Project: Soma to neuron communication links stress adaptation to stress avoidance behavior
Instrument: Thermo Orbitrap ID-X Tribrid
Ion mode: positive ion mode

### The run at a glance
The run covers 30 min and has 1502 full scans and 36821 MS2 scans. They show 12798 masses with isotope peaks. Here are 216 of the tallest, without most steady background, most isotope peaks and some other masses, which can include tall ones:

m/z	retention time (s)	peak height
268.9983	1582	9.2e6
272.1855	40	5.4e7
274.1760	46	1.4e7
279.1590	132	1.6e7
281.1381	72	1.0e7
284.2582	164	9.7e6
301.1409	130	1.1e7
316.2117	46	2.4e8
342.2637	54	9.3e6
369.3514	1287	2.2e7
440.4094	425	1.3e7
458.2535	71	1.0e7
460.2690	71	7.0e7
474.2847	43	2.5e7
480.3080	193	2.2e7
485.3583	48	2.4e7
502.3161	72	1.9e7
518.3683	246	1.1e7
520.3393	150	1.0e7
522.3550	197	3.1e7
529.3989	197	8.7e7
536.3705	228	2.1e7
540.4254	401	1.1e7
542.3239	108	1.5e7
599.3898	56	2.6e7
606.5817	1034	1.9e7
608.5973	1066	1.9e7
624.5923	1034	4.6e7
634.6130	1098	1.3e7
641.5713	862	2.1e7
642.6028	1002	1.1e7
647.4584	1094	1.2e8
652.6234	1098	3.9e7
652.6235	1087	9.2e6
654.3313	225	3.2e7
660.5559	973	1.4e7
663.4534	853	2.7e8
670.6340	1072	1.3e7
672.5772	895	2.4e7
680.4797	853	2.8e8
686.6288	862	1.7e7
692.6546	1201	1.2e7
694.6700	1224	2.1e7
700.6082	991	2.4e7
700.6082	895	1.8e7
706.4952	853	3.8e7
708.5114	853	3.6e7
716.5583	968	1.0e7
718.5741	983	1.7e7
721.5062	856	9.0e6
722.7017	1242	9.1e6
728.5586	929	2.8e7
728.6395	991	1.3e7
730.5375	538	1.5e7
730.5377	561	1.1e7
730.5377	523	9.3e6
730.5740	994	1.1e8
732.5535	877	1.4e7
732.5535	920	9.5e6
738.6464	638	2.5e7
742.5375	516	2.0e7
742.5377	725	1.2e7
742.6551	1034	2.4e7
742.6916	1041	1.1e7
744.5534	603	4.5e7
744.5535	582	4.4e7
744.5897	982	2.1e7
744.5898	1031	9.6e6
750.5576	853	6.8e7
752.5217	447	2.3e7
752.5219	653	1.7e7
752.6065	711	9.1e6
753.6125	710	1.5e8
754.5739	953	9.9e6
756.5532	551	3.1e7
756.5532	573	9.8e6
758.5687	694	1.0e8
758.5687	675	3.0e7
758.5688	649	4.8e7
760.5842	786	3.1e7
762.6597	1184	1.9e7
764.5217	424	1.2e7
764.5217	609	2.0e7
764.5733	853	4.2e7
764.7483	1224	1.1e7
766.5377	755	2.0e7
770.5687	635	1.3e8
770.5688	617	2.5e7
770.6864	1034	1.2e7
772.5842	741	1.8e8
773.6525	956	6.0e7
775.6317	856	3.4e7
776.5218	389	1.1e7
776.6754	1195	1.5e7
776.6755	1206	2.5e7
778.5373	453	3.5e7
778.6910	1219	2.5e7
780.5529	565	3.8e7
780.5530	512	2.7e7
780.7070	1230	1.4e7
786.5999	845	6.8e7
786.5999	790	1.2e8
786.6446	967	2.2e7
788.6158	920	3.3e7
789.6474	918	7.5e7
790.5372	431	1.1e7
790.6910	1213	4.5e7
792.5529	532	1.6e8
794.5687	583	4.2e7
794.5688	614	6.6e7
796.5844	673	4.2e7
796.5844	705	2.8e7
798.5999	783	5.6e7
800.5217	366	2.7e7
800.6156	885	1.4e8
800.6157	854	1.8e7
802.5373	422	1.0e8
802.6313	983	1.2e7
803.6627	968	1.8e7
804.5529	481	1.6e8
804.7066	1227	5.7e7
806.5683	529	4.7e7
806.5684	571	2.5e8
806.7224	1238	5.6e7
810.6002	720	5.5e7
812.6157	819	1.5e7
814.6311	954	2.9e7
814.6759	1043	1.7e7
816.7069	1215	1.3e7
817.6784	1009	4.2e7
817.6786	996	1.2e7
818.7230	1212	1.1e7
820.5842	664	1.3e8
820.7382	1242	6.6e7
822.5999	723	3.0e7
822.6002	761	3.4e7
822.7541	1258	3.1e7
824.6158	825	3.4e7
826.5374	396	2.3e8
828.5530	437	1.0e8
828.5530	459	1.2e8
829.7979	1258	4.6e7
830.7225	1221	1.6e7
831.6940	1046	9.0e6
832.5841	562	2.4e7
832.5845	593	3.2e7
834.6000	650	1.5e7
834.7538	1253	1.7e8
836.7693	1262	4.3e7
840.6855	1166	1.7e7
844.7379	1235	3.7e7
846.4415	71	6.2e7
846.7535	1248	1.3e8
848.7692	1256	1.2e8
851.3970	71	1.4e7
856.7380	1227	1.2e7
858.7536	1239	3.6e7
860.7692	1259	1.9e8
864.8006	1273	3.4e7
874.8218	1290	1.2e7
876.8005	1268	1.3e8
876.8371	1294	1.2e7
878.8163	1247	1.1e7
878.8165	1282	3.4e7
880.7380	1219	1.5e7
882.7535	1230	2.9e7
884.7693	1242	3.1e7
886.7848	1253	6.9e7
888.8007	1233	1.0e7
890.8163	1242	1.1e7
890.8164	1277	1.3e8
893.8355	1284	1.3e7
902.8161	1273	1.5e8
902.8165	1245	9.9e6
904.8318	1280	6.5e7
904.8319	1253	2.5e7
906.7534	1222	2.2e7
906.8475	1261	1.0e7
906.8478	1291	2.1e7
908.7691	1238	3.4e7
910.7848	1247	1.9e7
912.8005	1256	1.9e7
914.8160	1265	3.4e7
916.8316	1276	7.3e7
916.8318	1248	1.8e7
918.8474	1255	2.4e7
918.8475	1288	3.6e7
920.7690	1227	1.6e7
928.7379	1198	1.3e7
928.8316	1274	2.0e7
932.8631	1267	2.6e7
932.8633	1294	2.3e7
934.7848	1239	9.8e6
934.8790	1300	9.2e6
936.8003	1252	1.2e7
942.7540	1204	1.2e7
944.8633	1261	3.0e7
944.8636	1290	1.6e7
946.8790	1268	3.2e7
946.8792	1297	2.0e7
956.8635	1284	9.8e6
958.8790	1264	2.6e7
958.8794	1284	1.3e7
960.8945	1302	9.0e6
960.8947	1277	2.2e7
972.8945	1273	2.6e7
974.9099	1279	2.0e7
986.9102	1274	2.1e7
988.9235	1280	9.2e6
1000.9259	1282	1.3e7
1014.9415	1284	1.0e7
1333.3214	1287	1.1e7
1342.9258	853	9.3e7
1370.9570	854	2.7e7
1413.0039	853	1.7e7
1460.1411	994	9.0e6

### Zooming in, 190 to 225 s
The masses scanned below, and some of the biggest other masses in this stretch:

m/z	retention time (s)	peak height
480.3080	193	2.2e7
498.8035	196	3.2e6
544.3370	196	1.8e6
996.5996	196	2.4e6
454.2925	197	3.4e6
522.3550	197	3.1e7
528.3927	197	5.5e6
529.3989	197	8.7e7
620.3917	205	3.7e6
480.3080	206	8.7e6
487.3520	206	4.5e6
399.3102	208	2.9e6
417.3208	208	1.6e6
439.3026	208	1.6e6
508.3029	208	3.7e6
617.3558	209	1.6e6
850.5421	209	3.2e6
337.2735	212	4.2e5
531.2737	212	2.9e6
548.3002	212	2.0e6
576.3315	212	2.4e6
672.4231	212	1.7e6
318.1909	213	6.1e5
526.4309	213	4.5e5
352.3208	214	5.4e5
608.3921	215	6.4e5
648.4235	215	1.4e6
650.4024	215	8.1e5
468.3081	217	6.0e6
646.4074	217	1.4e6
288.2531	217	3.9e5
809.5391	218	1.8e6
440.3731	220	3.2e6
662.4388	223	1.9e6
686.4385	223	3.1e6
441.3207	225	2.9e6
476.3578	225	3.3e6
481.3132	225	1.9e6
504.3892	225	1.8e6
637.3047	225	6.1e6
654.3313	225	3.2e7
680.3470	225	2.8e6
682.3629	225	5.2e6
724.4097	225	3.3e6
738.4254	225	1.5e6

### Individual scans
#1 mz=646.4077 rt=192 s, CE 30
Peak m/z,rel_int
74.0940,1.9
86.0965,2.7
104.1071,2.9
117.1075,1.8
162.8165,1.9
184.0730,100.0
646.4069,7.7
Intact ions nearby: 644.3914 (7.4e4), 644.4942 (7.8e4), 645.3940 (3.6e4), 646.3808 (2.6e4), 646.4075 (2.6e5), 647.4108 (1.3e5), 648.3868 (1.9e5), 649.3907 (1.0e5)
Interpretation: Tentative composition C33H61NO9P+.
Annotated peaks: 646.4069: C33H61NO9P+ precursor; 184.0730: C5H15NO4P+

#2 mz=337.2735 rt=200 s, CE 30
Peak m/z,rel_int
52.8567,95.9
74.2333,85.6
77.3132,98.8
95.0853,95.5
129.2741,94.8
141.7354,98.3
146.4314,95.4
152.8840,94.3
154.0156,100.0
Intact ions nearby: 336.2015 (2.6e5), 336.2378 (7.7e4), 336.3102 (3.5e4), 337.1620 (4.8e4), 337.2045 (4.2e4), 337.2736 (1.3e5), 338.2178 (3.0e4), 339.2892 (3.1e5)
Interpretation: Tentative composition C21H37O3+. A better scan would help confirm this. Some main peaks are unassigned, so the spectrum may be mixed.

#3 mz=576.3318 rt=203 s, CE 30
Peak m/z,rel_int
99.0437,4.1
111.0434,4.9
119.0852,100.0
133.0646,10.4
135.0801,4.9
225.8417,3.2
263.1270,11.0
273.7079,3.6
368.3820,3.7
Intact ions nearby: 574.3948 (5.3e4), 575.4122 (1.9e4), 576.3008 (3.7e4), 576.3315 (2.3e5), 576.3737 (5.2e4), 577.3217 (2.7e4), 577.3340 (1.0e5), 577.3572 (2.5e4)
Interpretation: Formula candidates: C35H46NO6+, score 0.79. Under C35H46NO6+: fragment formulas: 263.1270 C15H19O4+, 135.0801 C9H11O+, 133.0646 C9H9O+, 119.0852 C9H11+, 111.0434 C6H7O2+, 99.0437 C5H7O2+.

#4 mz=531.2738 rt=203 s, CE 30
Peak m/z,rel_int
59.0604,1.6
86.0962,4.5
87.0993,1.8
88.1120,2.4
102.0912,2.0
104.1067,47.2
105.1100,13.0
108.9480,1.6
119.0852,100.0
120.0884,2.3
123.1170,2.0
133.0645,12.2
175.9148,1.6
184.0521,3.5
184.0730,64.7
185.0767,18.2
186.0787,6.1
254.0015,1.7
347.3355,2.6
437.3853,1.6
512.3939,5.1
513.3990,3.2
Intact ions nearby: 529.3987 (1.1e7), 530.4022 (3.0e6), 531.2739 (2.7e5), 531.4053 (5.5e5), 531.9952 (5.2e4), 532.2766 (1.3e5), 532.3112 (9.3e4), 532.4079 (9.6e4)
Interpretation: Low-mass fragments fit 119.0852 C9H11+, 104.1067 C5H14NO+. The spectrum may be mixed.

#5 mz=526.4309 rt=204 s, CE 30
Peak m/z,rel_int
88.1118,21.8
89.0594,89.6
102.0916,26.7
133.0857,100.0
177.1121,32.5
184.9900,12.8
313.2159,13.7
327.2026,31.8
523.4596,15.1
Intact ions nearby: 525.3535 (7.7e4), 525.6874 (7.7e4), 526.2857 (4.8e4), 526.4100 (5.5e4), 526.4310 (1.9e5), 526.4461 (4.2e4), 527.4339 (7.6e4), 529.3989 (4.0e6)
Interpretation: Ion formula C27H60NO8+; adduct and structure open. Likely class: Organooxygen compounds.

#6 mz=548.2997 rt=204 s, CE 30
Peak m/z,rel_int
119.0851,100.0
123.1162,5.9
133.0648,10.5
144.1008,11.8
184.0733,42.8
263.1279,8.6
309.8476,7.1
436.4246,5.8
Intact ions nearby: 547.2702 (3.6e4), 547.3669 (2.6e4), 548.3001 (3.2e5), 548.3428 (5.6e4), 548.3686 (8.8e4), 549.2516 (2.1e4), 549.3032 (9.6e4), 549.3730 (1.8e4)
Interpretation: Low-mass fragments fit 123.1162 C9H15+, 119.0851 C9H11+.

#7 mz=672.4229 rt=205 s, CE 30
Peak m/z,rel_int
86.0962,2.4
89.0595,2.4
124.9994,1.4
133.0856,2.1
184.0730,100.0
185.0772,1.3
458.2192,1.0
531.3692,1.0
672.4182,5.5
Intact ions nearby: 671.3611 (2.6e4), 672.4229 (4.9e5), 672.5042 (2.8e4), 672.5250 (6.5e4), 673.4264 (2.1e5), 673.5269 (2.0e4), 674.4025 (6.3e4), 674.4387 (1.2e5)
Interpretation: Ion C35H63NO9P+, likely [M+H]+ of C35H62NO9P; structure open. Likely class: Glycerophospholipids.
Annotated peaks: 672.4182: C35H63NO9P+ precursor; 184.0730: C5H15NO4P+

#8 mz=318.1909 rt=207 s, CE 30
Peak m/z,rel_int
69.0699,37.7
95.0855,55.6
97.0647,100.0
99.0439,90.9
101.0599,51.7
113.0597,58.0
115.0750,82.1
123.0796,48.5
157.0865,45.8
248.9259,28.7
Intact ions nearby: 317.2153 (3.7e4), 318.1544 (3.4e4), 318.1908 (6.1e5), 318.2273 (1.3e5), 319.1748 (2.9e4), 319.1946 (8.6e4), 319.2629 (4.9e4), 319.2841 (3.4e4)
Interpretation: Tentative composition C15H28NO6+.
Annotated peaks: 157.0865: C8H13O3+; 123.0796: C8H11O+; 115.0750: C6H11O2+; 113.0597: C6H9O2+; 101.0599: C5H9O2+; 99.0439: C5H7O2+; 97.0647: C6H9O+; 95.0855: C7H11+; 69.0699: C5H9+

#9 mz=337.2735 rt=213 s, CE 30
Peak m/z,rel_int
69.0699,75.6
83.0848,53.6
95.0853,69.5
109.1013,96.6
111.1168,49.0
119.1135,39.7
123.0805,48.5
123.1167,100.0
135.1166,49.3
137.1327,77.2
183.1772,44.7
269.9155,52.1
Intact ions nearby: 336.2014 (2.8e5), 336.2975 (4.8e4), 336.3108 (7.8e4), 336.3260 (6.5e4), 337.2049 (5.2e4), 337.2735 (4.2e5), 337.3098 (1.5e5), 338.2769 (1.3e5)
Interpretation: Ion formula C21H37O3+; adduct and structure open. Possibly formed in the source.
Annotated peaks: 137.1327: C10H17+; 135.1166: C10H15+; 123.1167: C9H15+; 123.0805: C8H11O+; 111.1168: C8H15+; 109.1013: C8H13+; 95.0853: C7H11+; 83.0848: C6H11+; 69.0699: C5H9+

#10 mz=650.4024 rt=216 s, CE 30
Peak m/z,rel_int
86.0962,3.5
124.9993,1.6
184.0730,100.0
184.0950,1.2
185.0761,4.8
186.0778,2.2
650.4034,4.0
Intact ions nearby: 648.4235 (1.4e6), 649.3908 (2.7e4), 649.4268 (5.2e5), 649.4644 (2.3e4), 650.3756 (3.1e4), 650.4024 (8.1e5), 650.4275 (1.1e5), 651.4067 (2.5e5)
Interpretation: [M]+ of PC 24:2;O2, C32H61NO10P.
Annotated peaks: 650.4034: C32H61NO10P+ precursor; 184.0730: C5H15NO4P+

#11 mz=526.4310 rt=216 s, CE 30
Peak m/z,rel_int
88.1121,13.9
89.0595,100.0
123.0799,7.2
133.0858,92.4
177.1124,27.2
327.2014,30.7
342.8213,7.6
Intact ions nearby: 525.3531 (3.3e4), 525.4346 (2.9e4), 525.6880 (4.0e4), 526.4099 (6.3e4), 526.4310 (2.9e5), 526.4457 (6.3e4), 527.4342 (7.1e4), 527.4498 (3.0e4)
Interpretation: Ion C27H60NO8+, likely [M+NH4]+ of C27H56O8; structure open. Likely class: Organooxygen compounds.
Chance of each structure for C27H56O8 [M+NH4]+: 19% CCCCCCCCCCCCCOCCOCCOCCOCCOCCOCCOCCO; 10% CCCCCCCCCCCC(C)OCCOCCOCCOCCOCCOCCOCCO (in silico); 71% something else
Annotated peaks: 327.2014: C14H31O8+; 123.0799: C8H11O+

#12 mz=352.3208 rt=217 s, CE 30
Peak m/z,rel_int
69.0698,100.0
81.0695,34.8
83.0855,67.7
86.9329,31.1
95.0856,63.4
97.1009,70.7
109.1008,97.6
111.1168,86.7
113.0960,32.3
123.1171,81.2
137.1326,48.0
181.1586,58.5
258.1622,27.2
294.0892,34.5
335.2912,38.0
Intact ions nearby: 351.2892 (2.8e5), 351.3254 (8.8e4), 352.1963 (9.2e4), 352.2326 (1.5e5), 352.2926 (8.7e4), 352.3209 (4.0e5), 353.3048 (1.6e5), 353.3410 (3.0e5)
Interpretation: Ion C22H42NO2+, likely [M+NH4]+ of C22H38O2; structure open.
Annotated peaks: 181.1586: C12H21O+; 137.1326: C10H17+; 123.1171: C9H15+; 113.0960: C7H13O+; 111.1168: C8H15+; 109.1008: C8H13+; 97.1009: C7H13+; 95.0856: C7H11+; 83.0855: C6H11+; 81.0695: C6H9+; 69.0698: C5H9+

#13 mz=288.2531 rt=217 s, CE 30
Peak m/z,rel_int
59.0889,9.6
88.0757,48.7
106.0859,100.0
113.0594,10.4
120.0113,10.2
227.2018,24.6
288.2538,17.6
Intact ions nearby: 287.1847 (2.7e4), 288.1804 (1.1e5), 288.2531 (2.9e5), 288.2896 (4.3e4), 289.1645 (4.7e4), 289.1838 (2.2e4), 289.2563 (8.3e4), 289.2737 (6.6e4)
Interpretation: [M+H]+ of C16H33NO3: Lauryl diethanolamide, CCCCCCCCCCCC(=O)N(CCO)CCO, or an isomer much like it. Likely class: Fatty Acyls.
Chance of each structure for C16H33NO3 [M+H]+: 16% Lauryl diethanolamide, CCCCCCCCCCCC(=O)N(CCO)CCO; 84% something else
Annotated peaks: 288.2538: C16H34NO3+ precursor; 113.0594: C6H9O2+; 106.0859: C4H12NO2+; 88.0757: C4H10NO+

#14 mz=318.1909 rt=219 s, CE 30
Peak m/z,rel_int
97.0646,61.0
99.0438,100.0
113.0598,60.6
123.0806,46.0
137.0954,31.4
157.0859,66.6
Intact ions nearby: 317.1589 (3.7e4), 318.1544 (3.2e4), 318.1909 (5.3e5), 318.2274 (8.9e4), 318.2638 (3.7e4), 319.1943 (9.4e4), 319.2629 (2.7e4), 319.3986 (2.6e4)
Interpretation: Tentative composition C15H28NO6+.
Annotated peaks: 157.0859: C8H13O3+; 137.0954: C9H13O+; 123.0806: C8H11O+; 113.0598: C6H9O2+; 99.0438: C5H7O2+; 97.0646: C6H9O+

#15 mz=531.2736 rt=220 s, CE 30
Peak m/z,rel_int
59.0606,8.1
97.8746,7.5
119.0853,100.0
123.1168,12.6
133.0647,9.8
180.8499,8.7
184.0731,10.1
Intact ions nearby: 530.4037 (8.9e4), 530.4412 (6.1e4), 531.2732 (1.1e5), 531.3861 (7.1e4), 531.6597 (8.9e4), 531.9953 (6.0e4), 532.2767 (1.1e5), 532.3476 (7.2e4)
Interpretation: Low-mass fragments fit 123.1168 C9H15+, 119.0853 C9H11+, 59.0606 C2H7N2+. The spectrum may be mixed.

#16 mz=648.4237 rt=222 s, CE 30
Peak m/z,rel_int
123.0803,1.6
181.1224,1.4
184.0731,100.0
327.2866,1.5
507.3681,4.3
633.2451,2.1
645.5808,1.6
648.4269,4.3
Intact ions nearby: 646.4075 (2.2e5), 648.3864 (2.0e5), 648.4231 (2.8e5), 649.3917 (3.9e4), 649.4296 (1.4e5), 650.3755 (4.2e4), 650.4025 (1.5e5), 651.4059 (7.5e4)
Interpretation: Tentative composition C33H63NO9P+.
Annotated peaks: 648.4269: C33H63NO9P+ precursor; 507.3681: C30H51O6+; 184.0731: C5H15NO4P+

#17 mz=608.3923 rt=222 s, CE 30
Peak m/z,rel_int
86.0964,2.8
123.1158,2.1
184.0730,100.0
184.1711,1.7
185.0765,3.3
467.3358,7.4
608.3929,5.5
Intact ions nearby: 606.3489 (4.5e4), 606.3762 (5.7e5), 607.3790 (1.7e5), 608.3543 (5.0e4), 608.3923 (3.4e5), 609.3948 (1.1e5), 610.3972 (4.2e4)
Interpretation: Tentatively the lipid PC 22:1;O (C30H58NO9P, [M+H]+).
Annotated peaks: 608.3929: C30H59NO9P+ precursor; 467.3358: C27H47O6+; 184.0730: C5H15NO4P+

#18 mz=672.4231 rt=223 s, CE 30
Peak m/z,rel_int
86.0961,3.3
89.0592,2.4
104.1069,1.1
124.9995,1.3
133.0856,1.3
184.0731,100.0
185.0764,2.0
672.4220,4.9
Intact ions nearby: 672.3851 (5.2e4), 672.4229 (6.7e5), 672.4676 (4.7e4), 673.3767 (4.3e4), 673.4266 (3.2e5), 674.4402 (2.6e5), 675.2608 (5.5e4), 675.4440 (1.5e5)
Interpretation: Ion C35H63NO9P+, likely [M+H]+ of C35H62NO9P; structure open.
Annotated peaks: 672.4220: C35H63NO9P+ precursor; 184.0731: C5H15NO4P+

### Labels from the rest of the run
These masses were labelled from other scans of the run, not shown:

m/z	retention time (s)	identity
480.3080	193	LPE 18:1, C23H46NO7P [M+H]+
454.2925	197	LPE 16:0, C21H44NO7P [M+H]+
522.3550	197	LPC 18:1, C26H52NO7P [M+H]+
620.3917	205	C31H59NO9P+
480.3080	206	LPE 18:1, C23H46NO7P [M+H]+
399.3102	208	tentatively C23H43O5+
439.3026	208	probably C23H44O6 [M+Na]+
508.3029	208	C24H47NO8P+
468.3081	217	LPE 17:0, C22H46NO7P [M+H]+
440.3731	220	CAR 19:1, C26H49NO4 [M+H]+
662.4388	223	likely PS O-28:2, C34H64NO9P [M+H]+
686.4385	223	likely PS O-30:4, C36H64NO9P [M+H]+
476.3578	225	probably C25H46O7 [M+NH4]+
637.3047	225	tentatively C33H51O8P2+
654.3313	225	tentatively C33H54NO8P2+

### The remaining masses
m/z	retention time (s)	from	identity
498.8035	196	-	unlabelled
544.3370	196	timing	probably [M+Na]+ of the molecule that gives 522.3550 (LPC 18:1)
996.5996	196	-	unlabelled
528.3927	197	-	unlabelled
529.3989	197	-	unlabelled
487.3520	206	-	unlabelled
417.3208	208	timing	probably [M+H]+ of the molecule that gives 439.3026 (C23H44O6)
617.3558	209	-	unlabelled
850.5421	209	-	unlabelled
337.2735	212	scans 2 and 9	tentatively C21H37O3+ (the spectrum may be mixed)
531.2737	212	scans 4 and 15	unlabelled
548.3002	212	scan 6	unlabelled
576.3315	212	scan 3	unlabelled
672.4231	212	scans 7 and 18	probably C35H62NO9P [M+H]+
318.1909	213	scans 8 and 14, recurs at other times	tentatively C15H28NO6+ (perhaps background, or a peak's tail)
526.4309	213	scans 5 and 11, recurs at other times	probably C27H56O8 [M+NH4]+ (perhaps background, or a peak's tail)
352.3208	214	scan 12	probably C22H38O2 [M+NH4]+
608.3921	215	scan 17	tentatively PC 22:1;O, C30H58NO9P [M+H]+
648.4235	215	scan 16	tentatively C33H63NO9P+
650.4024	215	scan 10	PC 24:2;O2, C32H61NO10P [M]+
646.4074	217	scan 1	tentatively C33H61NO9P+
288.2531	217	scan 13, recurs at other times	Lauryl diethanolamide or an isomer, C16H33NO3 [M+H]+, usually a lab contaminant (perhaps background, or a peak's tail)
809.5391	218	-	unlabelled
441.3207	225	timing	probably [M+H-H2O]+ of the molecule that gives 476.3578 (C25H46O7)
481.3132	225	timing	probably [M+Na]+ of the molecule that gives 476.3578 (C25H46O7)
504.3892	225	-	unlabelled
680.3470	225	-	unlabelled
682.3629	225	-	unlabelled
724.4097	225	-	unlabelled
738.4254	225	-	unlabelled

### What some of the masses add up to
- At 197 s, 2 masses probably come from one molecule, LPC 18:1 (C26H52NO7P): 522.3550 [M+H]+ and 544.3370 [M+Na]+.
- At 208 s, 2 masses probably come from one molecule, C23H44O6: 439.3026 [M+Na]+ and 417.3208 [M+H]+.
- At 225 s, 3 masses probably come from one molecule, C25H46O7: 476.3578 [M+NH4]+, 481.3132 [M+Na]+ and 441.3207 [M+H-H2O]+.